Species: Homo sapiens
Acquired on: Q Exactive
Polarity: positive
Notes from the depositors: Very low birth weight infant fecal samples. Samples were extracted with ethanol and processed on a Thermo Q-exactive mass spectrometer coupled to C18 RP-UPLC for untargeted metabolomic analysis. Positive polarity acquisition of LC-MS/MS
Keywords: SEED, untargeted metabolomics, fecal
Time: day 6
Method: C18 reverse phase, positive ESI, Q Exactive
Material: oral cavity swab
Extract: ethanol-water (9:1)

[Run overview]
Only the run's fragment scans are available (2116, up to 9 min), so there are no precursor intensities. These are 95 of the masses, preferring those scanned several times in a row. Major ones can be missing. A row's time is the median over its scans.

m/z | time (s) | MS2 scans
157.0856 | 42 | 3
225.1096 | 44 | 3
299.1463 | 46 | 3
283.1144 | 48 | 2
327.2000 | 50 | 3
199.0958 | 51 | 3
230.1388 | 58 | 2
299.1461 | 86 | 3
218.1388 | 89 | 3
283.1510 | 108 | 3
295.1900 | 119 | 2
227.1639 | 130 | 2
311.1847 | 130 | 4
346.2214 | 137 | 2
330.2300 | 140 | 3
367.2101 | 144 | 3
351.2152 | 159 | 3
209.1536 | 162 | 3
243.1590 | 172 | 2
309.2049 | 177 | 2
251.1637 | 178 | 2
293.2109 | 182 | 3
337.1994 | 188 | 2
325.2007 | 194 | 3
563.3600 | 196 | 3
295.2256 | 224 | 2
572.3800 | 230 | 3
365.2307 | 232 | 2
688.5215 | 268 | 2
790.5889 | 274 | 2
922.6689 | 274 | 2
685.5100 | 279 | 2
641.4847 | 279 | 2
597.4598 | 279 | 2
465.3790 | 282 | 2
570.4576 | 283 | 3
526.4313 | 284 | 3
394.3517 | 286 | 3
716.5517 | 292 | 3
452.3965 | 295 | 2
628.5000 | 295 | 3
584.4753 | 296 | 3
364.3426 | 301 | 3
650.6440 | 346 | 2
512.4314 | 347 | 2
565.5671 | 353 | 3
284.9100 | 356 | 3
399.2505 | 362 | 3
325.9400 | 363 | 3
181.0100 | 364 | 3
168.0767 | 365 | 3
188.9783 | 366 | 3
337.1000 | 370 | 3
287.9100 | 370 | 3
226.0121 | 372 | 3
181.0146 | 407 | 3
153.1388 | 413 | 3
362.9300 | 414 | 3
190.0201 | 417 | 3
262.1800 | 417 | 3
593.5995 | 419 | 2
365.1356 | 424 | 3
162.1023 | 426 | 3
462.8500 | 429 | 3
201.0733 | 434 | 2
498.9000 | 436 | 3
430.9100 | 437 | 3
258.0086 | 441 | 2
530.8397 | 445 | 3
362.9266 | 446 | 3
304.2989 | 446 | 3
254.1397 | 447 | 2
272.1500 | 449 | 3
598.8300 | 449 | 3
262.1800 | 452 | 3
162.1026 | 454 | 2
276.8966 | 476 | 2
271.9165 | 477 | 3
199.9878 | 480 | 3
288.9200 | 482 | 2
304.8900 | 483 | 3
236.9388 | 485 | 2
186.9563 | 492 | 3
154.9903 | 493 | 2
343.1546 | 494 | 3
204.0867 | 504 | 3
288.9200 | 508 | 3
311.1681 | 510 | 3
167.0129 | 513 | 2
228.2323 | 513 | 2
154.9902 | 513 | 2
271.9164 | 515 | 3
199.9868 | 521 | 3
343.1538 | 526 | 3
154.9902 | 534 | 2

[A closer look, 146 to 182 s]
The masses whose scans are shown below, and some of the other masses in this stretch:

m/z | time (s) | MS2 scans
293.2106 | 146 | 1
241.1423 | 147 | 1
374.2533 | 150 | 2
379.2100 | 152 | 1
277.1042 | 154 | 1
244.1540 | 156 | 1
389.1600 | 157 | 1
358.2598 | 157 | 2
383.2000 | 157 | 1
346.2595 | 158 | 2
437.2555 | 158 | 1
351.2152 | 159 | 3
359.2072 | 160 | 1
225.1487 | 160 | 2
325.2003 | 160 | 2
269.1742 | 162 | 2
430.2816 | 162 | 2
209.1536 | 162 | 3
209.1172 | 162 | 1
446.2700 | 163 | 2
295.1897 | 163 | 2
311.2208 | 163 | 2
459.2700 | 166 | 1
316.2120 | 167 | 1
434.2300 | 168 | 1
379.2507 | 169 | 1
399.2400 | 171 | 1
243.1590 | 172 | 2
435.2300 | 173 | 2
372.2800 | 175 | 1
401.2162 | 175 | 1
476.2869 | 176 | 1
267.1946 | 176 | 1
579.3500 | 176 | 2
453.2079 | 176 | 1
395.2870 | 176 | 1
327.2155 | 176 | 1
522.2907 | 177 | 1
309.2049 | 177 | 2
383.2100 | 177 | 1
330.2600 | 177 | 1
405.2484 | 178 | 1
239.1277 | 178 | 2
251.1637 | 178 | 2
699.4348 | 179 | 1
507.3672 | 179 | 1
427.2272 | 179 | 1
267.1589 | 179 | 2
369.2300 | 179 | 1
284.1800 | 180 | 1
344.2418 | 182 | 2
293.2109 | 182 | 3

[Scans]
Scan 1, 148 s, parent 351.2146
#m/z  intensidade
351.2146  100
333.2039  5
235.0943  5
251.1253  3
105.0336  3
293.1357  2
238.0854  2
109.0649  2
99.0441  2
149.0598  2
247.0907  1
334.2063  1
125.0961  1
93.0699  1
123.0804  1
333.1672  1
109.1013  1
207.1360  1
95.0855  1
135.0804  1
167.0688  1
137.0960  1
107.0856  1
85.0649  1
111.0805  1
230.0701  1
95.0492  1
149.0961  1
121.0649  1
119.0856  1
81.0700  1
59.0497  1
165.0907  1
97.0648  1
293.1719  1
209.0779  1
Tentative composition C18H32NaO5+. (p = 0.61).
Peak formulas, by exact mass: 59.0497 = C3H7O+; 81.0700 = C6H9+; 85.0649 = C5H9O+; 93.0699 = C7H9+; 95.0492 = C6H7O+; 95.0855 = C7H11+; 97.0648 = C6H9O+; 99.0441 = C5H7O2+; 105.0336 = C7H5O+; 107.0856 = C8H11+; 109.0649 = C7H9O+; 109.1013 = C8H13+; 111.0805 = C7H11O+; 119.0856 = C9H11+; 121.0649 = C8H9O+; 125.0961 = C8H13O+; 135.0804 = C9H11O+; 137.0960 = C9H13O+; 149.0598 = C9H9O2+; 149.0961 = C10H13O+; 165.0907 = C10H13O2+; 167.0688 = C7H12NaO3+; 207.1360 = C11H20NaO2+; 209.0779 = C9H14NaO4+; 235.0943 = C11H16NaO4+; 251.1253 = C12H20NaO4+; 293.1357 = C14H22NaO5+ (loss of C4H10); 293.1719 = C15H26NaO4+ (loss of C3H6O); 333.2039 = C18H30NaO4+ (loss of H2O); 351.2146 = C18H32NaO5+ (precursor)

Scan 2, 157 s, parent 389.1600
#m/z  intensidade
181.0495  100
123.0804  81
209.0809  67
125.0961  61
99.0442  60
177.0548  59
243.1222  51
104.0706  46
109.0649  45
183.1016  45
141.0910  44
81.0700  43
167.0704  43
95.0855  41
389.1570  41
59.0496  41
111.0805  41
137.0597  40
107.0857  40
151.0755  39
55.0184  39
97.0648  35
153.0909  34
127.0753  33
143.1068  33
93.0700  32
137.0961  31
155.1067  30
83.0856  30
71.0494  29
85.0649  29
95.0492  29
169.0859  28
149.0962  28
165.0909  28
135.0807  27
[M+H]+ of C21H24O7; a weak lead is Medioresil, COc1cc(C2OCC3C(c4cc(OC)c(O)c(OC)c4)OCC23)ccc1O or something close to it. This scan alone may not settle the call. (p = 0.56).
Structure candidates for C21H24O7 [M+H]+, most likely first: Medioresil, COc1cc(C2OCC3C(c4cc(OC)c(O)c(OC)c4)OCC23)ccc1O (22%); not listed (78%)
Peak formulas, by exact mass: 55.0184 = C3H3O+; 59.0496 = C3H7O+; 71.0494 = C4H7O+; 81.0700 = C6H9+; 83.0856 = C6H11+; 85.0649 = C5H9O+; 93.0700 = C7H9+; 95.0492 = C6H7O+; 95.0855 = C7H11+; 97.0648 = C6H9O+; 99.0442 = C5H7O2+; 107.0857 = C8H11+; 109.0649 = C7H9O+; 111.0805 = C7H11O+; 125.0961 = C8H13O+; 127.0753 = C7H11O2+; 135.0807 = C9H11O+; 137.0597 = C8H9O2+; 137.0961 = C9H13O+; 141.0910 = C8H13O2+; 143.1068 = C8H15O2+; 149.0962 = C10H13O+; 151.0755 = C9H11O2+; 153.0909 = C9H13O2+; 155.1067 = C9H15O2+; 165.0909 = C10H13O2+; 167.0704 = C9H11O3+; 169.0859 = C9H13O3+; 177.0548 = C10H9O3+; 181.0495 = C9H9O4+; 183.1016 = C10H15O3+; 209.0809 = C11H13O4+; 243.1222 = C12H19O5+; 389.1570 = C21H25O7+ (precursor)

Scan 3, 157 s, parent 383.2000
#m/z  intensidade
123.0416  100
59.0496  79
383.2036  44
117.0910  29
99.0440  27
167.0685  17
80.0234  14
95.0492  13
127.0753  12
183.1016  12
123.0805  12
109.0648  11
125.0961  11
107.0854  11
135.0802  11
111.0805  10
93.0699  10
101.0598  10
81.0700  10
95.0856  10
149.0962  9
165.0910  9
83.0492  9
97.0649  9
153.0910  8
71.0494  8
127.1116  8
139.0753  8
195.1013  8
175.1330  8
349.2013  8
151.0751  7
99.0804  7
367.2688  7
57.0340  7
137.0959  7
Small ions: 107.0854 C8H11+, 95.0856 C7H11+, 93.0699 C7H9+, 81.0700 C6H9+, 80.0234 C3H2N3+, 71.0494 C4H7O+, 59.0496 C3H7O+, 57.0340 C3H5O+. No confident formula. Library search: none.

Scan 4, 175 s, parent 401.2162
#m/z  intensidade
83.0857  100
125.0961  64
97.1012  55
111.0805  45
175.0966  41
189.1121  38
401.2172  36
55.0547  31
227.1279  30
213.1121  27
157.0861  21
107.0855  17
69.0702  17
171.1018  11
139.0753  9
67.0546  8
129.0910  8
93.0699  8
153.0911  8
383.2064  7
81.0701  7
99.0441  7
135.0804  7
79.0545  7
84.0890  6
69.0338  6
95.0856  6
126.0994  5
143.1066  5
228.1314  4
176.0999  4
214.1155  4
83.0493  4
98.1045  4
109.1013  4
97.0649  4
Tentative composition C20H33O8+. (p = 0.70).
Peak formulas, by exact mass: 55.0547 = C4H7+; 67.0546 = C5H7+; 69.0338 = C4H5O+; 69.0702 = C5H9+; 79.0545 = C6H7+; 81.0701 = C6H9+; 83.0857 = C6H11+; 93.0699 = C7H9+; 95.0856 = C7H11+; 97.1012 = C7H13+; 99.0441 = C5H7O2+; 107.0855 = C8H11+; 111.0805 = C7H11O+; 125.0961 = C8H13O+; 129.0910 = C7H13O2+; 135.0804 = C9H11O+; 139.0753 = C8H11O2+; 143.1066 = C8H15O2+; 153.0911 = C9H13O2+; 157.0861 = C8H13O3+; 171.1018 = C9H15O3+; 175.0966 = C8H15O4+; 189.1121 = C9H17O4+; 213.1121 = C11H17O4+; 227.1279 = C12H19O4+; 383.2064 = C20H31O7+ (loss of H2O); 401.2172 = C20H33O8+ (precursor)

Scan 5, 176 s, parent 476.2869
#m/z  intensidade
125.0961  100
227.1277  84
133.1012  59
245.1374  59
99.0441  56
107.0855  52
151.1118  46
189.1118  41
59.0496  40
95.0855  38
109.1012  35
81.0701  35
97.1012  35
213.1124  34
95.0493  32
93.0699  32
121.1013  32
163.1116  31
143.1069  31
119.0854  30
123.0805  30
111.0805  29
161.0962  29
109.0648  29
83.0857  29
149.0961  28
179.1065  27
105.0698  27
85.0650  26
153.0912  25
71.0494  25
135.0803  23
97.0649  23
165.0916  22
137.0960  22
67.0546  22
Likely formula C23H38O9 ([M+NH4]+, ion C23H42NO9+). (p = 0.84).
Peak formulas, by exact mass: 59.0496 = C3H7O+; 67.0546 = C5H7+; 71.0494 = C4H7O+; 81.0701 = C6H9+; 83.0857 = C6H11+; 85.0650 = C5H9O+; 93.0699 = C7H9+; 95.0493 = C6H7O+; 95.0855 = C7H11+; 97.0649 = C6H9O+; 97.1012 = C7H13+; 99.0441 = C5H7O2+; 105.0698 = C8H9+; 107.0855 = C8H11+; 109.0648 = C7H9O+; 109.1012 = C8H13+; 111.0805 = C7H11O+; 119.0854 = C9H11+; 121.1013 = C9H13+; 125.0961 = C8H13O+; 133.1012 = C10H13+; 135.0803 = C9H11O+; 137.0960 = C9H13O+; 143.1069 = C8H15O2+; 149.0961 = C10H13O+; 151.1118 = C10H15O+; 153.0912 = C9H13O2+; 161.0962 = C11H13O+; 163.1116 = C11H15O+; 165.0916 = C10H13O2+; 179.1065 = C11H15O2+; 189.1118 = C9H17O4+; 213.1124 = C11H17O4+; 227.1277 = C12H19O4+; 245.1374 = C12H21O5+

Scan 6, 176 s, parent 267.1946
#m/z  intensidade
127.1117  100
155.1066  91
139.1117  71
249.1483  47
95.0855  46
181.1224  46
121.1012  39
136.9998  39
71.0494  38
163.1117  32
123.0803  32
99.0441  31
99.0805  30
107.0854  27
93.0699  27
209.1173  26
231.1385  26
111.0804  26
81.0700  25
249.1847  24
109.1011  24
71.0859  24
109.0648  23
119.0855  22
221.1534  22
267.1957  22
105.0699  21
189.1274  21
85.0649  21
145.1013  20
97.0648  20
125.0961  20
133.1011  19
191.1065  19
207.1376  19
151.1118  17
Likely formula C16H26O3 ([M+H]+, ion C16H27O3+). (p = 0.78).
Peak formulas, by exact mass: 71.0494 = C4H7O+; 71.0859 = C5H11+; 81.0700 = C6H9+; 85.0649 = C5H9O+; 93.0699 = C7H9+; 95.0855 = C7H11+; 97.0648 = C6H9O+; 99.0441 = C5H7O2+; 99.0805 = C6H11O+; 105.0699 = C8H9+; 107.0854 = C8H11+; 109.0648 = C7H9O+; 109.1011 = C8H13+; 111.0804 = C7H11O+; 119.0855 = C9H11+; 121.1012 = C9H13+; 125.0961 = C8H13O+; 127.1117 = C8H15O+; 133.1011 = C10H13+; 139.1117 = C9H15O+; 145.1013 = C11H13+; 151.1118 = C10H15O+; 155.1066 = C9H15O2+; 163.1117 = C11H15O+; 181.1224 = C11H17O2+ (loss of C5H10O); 189.1274 = C13H17O+; 207.1376 = C13H19O2+ (loss of C3H8O); 209.1173 = C12H17O3+ (loss of C4H10); 221.1534 = C14H21O2+ (loss of C2H6O); 249.1847 = C16H25O2+ (loss of H2O); 267.1957 = C16H27O3+ (precursor)

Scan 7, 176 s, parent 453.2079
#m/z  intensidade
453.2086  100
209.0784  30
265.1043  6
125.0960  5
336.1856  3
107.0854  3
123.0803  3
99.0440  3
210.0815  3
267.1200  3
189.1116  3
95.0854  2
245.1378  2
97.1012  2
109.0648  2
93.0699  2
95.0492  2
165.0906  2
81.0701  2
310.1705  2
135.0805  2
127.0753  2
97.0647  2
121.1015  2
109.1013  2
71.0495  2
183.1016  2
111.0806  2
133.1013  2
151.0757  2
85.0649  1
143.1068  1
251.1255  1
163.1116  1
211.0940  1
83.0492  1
Likely formula C21H34O9 ([M+Na]+, ion C21H34NaO9+). (p = 0.86).
Peak formulas, by exact mass: 71.0495 = C4H7O+; 81.0701 = C6H9+; 83.0492 = C5H7O+; 85.0649 = C5H9O+; 93.0699 = C7H9+; 95.0492 = C6H7O+; 95.0854 = C7H11+; 97.0647 = C6H9O+; 97.1012 = C7H13+; 99.0440 = C5H7O2+; 107.0854 = C8H11+; 109.0648 = C7H9O+; 109.1013 = C8H13+; 111.0806 = C7H11O+; 121.1015 = C9H13+; 125.0960 = C8H13O+; 127.0753 = C7H11O2+; 133.1013 = C10H13+; 135.0805 = C9H11O+; 143.1068 = C8H15O2+; 151.0757 = C9H11O2+; 163.1116 = C11H15O+; 165.0906 = C10H13O2+; 183.1016 = C10H15O3+; 189.1116 = C9H17O4+; 209.0784 = C9H14NaO4+; 211.0940 = C9H16NaO4+; 245.1378 = C12H21O5+; 251.1255 = C12H20NaO4+; 265.1043 = C12H18NaO5+; 267.1200 = C12H20NaO5+; 453.2086 = C21H34NaO9+ (precursor)

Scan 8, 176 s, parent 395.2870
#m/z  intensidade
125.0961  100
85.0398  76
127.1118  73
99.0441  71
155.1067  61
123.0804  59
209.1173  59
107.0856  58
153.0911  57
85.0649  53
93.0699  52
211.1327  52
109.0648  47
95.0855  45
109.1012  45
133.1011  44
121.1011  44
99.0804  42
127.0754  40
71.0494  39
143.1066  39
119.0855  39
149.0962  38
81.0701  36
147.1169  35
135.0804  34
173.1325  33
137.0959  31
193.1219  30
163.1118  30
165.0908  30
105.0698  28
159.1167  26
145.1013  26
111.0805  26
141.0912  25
Small ions: 173.1325 C13H17+, 159.1167 C12H15+, 147.1169 C11H15+, 145.1013 C11H13+, 141.0912 C8H13O2+, 133.1011 C10H13+, 121.1011 C9H13+, 119.0855 C9H11+, 109.1012 C8H13+, 107.0856 C8H11+, 105.0698 C8H9+, 95.0855 C7H11+, 93.0699 C7H9+, 85.0398 C3H5N2O+, 81.0701 C6H9+, 71.0494 C4H7O+. No confident formula. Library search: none.

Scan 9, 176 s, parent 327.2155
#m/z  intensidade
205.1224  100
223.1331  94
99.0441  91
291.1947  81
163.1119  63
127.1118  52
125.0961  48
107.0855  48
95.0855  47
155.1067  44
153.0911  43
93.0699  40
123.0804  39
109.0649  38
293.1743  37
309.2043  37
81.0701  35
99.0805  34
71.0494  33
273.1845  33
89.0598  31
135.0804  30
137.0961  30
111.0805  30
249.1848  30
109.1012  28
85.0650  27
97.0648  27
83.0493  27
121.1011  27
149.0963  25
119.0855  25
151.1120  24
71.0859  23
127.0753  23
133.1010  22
The ion is C18H31O5+. (p = 0.96).
Peak formulas, by exact mass: 71.0494 = C4H7O+; 71.0859 = C5H11+; 81.0701 = C6H9+; 83.0493 = C5H7O+; 85.0650 = C5H9O+; 93.0699 = C7H9+; 95.0855 = C7H11+; 97.0648 = C6H9O+; 99.0441 = C5H7O2+; 99.0805 = C6H11O+; 107.0855 = C8H11+; 109.0649 = C7H9O+; 109.1012 = C8H13+; 111.0805 = C7H11O+; 119.0855 = C9H11+; 121.1011 = C9H13+; 125.0961 = C8H13O+; 127.0753 = C7H11O2+; 127.1118 = C8H15O+; 133.1010 = C10H13+; 135.0804 = C9H11O+; 137.0961 = C9H13O+; 149.0963 = C10H13O+; 151.1120 = C10H15O+; 153.0911 = C9H13O2+; 155.1067 = C9H15O2+; 163.1119 = C11H15O+; 223.1331 = C13H19O3+; 249.1848 = C16H25O2+ (loss of C2H6O3); 273.1845 = C18H25O2+ (loss of 3 H2O); 291.1947 = C18H27O3+ (loss of 2 H2O); 293.1743 = C17H25O4+; 309.2043 = C18H29O4+ (loss of H2O)

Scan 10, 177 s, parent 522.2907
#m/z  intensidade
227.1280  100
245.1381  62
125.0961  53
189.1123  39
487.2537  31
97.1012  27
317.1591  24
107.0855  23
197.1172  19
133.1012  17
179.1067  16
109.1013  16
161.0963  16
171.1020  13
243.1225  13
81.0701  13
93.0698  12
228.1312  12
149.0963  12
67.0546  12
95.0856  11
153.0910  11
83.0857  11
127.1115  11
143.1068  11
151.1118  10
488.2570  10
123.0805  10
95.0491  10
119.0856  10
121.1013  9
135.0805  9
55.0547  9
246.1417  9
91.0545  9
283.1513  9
Tentative composition C24H44NO11+.
Peak formulas, by exact mass: 55.0547 = C4H7+; 67.0546 = C5H7+; 81.0701 = C6H9+; 83.0857 = C6H11+; 91.0545 = C7H7+; 93.0698 = C7H9+; 95.0491 = C6H7O+; 95.0856 = C7H11+; 97.1012 = C7H13+; 107.0855 = C8H11+; 109.1013 = C8H13+; 119.0856 = C9H11+; 121.1013 = C9H13+; 125.0961 = C8H13O+; 127.1115 = C8H15O+; 133.1012 = C10H13+; 135.0805 = C9H11O+; 143.1068 = C8H15O2+; 149.0963 = C10H13O+; 151.1118 = C10H15O+; 153.0910 = C9H13O2+; 161.0963 = C11H13O+; 171.1020 = C9H15O3+; 179.1067 = C11H15O2+; 189.1123 = C9H17O4+; 197.1172 = C11H17O3+; 227.1280 = C12H19O4+; 243.1225 = C12H19O5+; 245.1381 = C12H21O5+; 317.1591 = C15H25O7+; 487.2537 = C24H39O10+ (loss of H2O + NH3)

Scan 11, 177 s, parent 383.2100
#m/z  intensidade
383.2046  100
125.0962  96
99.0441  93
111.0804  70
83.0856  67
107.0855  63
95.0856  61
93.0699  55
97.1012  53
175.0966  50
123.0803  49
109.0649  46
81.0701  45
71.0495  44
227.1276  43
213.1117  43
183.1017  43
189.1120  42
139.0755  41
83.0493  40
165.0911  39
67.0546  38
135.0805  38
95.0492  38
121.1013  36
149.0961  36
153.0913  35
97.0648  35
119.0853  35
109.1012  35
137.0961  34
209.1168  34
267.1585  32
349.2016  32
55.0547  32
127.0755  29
Small ions: 121.1013 C9H13+, 119.0853 C9H11+, 109.1012 C8H13+, 107.0855 C8H11+, 97.1012 C7H13+, 95.0856 C7H11+, 93.0699 C7H9+, 83.0856 C6H11+, 83.0493 C5H7O+, 81.0701 C6H9+, 71.0495 C4H7O+, 67.0546 C5H7+, 55.0547 C4H7+. Formula candidates: C17H35O7S+ 0.19. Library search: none.

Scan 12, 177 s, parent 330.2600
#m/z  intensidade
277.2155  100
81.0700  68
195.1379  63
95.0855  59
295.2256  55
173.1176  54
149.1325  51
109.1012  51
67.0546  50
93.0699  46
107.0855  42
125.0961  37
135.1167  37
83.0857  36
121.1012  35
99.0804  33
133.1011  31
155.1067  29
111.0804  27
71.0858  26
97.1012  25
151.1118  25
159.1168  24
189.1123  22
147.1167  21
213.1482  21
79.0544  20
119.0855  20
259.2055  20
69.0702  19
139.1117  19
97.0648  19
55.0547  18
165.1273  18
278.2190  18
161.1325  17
Small ions: 121.1012 C9H13+, 119.0855 C9H11+, 109.1012 C8H13+, 107.0855 C8H11+, 97.1012 C7H13+, 95.0855 C7H11+, 93.0699 C7H9+, 83.0857 C6H11+, 81.0700 C6H9+, 79.0544 C6H7+, 71.0858 C5H11+, 69.0702 C5H9+, 67.0546 C5H7+, 55.0547 C4H7+. No confident formula. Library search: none.

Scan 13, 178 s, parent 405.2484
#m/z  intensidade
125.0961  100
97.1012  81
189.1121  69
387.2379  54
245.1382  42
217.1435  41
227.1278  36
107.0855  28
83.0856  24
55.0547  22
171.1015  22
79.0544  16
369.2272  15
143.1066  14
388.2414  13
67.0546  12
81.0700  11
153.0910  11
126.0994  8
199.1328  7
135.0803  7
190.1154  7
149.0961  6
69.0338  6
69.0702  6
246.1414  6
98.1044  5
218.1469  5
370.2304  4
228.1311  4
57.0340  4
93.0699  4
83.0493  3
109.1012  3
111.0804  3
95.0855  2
Tentative composition C20H37O8+.
Peak formulas, by exact mass: 55.0547 = C4H7+; 57.0340 = C3H5O+; 67.0546 = C5H7+; 69.0338 = C4H5O+; 69.0702 = C5H9+; 79.0544 = C6H7+; 81.0700 = C6H9+; 83.0856 = C6H11+; 97.1012 = C7H13+; 107.0855 = C8H11+; 125.0961 = C8H13O+; 135.0803 = C9H11O+; 143.1066 = C8H15O2+; 149.0961 = C10H13O+; 153.0910 = C9H13O2+; 171.1015 = C9H15O3+; 189.1121 = C9H17O4+; 199.1328 = C11H19O3+; 217.1435 = C11H21O4+; 227.1278 = C12H19O4+; 245.1382 = C12H21O5+; 369.2272 = C20H33O6+ (loss of 2 H2O); 387.2379 = C20H35O7+ (loss of H2O)

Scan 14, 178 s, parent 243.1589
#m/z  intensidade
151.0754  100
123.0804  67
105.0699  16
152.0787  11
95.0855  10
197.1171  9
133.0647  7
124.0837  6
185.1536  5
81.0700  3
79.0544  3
Likely formula C13H22O4 ([M+H]+, ion C13H23O4+). Some main peaks are unassigned, so the spectrum may be mixed.

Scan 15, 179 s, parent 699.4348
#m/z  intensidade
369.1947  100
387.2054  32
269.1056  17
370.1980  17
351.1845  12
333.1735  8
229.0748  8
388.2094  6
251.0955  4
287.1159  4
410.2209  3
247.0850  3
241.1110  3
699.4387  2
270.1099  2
Tentative composition C37H63O12+. This scan alone may not settle the call. Some main peaks are unassigned, so the spectrum may be mixed.

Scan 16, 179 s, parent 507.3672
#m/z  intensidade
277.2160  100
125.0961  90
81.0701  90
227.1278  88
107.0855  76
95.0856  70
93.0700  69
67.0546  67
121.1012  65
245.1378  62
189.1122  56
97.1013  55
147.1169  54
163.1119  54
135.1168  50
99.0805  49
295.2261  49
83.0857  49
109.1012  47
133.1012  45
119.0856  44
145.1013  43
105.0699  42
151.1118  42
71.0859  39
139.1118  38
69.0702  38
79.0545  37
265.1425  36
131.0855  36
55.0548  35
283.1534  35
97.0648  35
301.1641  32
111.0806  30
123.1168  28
The ion is C30H51O6+. (p = 0.98).
Peak formulas, by exact mass: 55.0548 = C4H7+; 67.0546 = C5H7+; 69.0702 = C5H9+; 71.0859 = C5H11+; 79.0545 = C6H7+; 81.0701 = C6H9+; 83.0857 = C6H11+; 93.0700 = C7H9+; 95.0856 = C7H11+; 97.0648 = C6H9O+; 97.1013 = C7H13+; 99.0805 = C6H11O+; 105.0699 = C8H9+; 107.0855 = C8H11+; 109.1012 = C8H13+; 111.0806 = C7H11O+; 119.0856 = C9H11+; 121.1012 = C9H13+; 123.1168 = C9H15+; 125.0961 = C8H13O+; 131.0855 = C10H11+; 133.1012 = C10H13+; 135.1168 = C10H15+; 139.1118 = C9H15O+; 145.1013 = C11H13+; 147.1169 = C11H15+; 151.1118 = C10H15O+; 163.1119 = C11H15O+; 189.1122 = C9H17O4+; 227.1278 = C12H19O4+; 245.1378 = C12H21O5+; 265.1425 = C15H21O4+; 277.2160 = C18H29O2+; 283.1534 = C15H23O5+; 295.2261 = C18H31O3+; 301.1641 = C15H25O6+

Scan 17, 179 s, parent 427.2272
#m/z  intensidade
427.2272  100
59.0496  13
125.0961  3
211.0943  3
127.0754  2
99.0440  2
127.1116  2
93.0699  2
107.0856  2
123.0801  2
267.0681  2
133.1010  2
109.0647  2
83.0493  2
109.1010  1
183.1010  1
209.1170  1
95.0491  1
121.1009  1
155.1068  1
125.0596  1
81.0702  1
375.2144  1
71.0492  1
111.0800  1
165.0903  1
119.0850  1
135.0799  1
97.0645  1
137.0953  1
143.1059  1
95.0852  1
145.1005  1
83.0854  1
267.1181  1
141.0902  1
Likely formula C20H36O8 ([M+Na]+, ion C20H36NaO8+). (p = 0.86).
Peak formulas, by exact mass: 59.0496 = C3H7O+; 71.0492 = C4H7O+; 81.0702 = C6H9+; 83.0493 = C5H7O+; 83.0854 = C6H11+; 93.0699 = C7H9+; 95.0491 = C6H7O+; 95.0852 = C7H11+; 97.0645 = C6H9O+; 99.0440 = C5H7O2+; 107.0856 = C8H11+; 109.0647 = C7H9O+; 109.1010 = C8H13+; 111.0800 = C7H11O+; 119.0850 = C9H11+; 121.1009 = C9H13+; 125.0596 = C7H9O2+; 125.0961 = C8H13O+; 127.0754 = C7H11O2+; 127.1116 = C8H15O+; 133.1010 = C10H13+; 135.0799 = C9H11O+; 137.0953 = C9H13O+; 141.0902 = C8H13O2+; 143.1059 = C8H15O2+; 145.1005 = C11H13+; 155.1068 = C9H15O2+; 165.0903 = C10H13O2+; 183.1010 = C10H15O3+; 209.1170 = C12H17O3+; 211.0943 = C9H16NaO4+; 427.2272 = C20H36NaO8+ (precursor)

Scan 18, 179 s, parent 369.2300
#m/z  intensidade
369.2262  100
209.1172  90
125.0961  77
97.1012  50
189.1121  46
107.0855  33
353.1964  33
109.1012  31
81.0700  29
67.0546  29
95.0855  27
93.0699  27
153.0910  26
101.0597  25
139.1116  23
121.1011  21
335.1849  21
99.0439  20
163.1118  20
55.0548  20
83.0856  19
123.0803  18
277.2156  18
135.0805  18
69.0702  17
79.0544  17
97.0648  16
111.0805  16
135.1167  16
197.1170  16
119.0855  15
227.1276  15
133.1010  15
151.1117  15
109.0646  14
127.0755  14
Small ions: 135.1167 C10H15+, 133.1010 C10H13+, 121.1011 C9H13+, 119.0855 C9H11+, 109.1012 C8H13+, 107.0855 C8H11+, 97.1012 C7H13+, 95.0855 C7H11+, 93.0699 C7H9+, 83.0856 C6H11+, 81.0700 C6H9+, 79.0544 C6H7+, 69.0702 C5H9+, 67.0546 C5H7+, 55.0548 C4H7+. No confident formula. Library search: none.

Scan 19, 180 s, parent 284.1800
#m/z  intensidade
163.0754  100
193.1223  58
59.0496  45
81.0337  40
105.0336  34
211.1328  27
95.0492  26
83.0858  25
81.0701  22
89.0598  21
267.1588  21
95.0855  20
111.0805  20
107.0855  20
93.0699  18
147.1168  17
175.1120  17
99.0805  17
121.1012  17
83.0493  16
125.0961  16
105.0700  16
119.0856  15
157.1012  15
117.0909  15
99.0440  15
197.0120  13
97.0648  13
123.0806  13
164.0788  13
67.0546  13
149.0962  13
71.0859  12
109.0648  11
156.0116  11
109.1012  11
Small ions: 147.1168 C11H15+, 121.1012 C9H13+, 119.0856 C9H11+, 109.1012 C8H13+, 107.0855 C8H11+, 105.0700 C8H9+, 95.0855 C7H11+, 93.0699 C7H9+, 89.0598 C4H9O2+, 83.0858 C6H11+, 83.0493 C5H7O+, 81.0701 C6H9+, 71.0859 C5H11+, 67.0546 C5H7+, 59.0496 C3H7O+. No confident formula. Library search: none.

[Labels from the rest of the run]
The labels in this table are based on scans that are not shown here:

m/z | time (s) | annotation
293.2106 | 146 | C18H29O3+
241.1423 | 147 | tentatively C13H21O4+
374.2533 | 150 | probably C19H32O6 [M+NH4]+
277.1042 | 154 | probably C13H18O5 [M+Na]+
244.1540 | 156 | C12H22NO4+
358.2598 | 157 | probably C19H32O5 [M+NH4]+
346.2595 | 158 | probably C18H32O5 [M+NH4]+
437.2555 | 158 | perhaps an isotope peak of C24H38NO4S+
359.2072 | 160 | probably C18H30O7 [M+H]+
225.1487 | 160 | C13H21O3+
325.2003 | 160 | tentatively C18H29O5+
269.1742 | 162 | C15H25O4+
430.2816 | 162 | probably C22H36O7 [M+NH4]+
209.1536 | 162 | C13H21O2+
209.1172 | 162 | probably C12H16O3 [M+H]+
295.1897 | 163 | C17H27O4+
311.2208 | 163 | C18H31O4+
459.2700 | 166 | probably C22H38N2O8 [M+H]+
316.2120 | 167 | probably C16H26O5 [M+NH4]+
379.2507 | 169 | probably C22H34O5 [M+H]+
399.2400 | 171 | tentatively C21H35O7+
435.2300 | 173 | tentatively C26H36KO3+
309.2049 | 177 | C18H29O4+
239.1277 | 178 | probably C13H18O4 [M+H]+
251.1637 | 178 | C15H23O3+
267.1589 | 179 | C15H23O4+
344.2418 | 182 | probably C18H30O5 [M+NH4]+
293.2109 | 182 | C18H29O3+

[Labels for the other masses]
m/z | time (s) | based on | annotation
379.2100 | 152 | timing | probably [M+Na]+ of the molecule that gives 374.2533 (C19H32O6)
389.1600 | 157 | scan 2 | tentatively Medioresil or an isomer, C21H24O7 [M+H]+
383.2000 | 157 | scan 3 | not assigned
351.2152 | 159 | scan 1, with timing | probably [M+Na]+ of the molecule that gives 346.2595 (C18H32O5)
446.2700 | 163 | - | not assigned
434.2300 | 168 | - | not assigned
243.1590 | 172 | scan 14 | probably C13H22O4 [M+H]+ (the spectrum may be mixed)
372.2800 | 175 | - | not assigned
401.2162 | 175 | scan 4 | tentatively C20H33O8+
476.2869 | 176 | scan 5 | probably C23H38O9 [M+NH4]+
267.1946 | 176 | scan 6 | probably C16H26O3 [M+H]+
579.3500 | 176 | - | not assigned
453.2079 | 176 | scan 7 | probably C21H34O9 [M+Na]+
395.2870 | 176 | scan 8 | not assigned
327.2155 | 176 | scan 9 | C18H31O5+
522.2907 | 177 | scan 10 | tentatively C24H44NO11+
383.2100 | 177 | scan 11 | not assigned
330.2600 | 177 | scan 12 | not assigned
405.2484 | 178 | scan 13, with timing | probably [M+H]+ of the molecule that gives 427.2272 (C20H36O8)
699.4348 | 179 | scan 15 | tentatively C37H63O12+ (the spectrum may be mixed)
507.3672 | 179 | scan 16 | C30H51O6+
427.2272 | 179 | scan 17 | probably C20H36O8 [M+Na]+
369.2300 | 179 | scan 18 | not assigned
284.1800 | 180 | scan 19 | not assigned

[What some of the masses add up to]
- At 150 s, 2 masses probably come from one molecule, C19H32O6: 374.2533 [M+NH4]+ and 379.2100 [M+Na]+.
- At 158 s, 2 masses probably come from one molecule, C18H32O5: 346.2595 [M+NH4]+ and 351.2152 [M+Na]+.
- At 179 s, 2 masses probably come from one molecule, C20H36O8: 427.2272 [M+Na]+ and 405.2484 [M+H]+.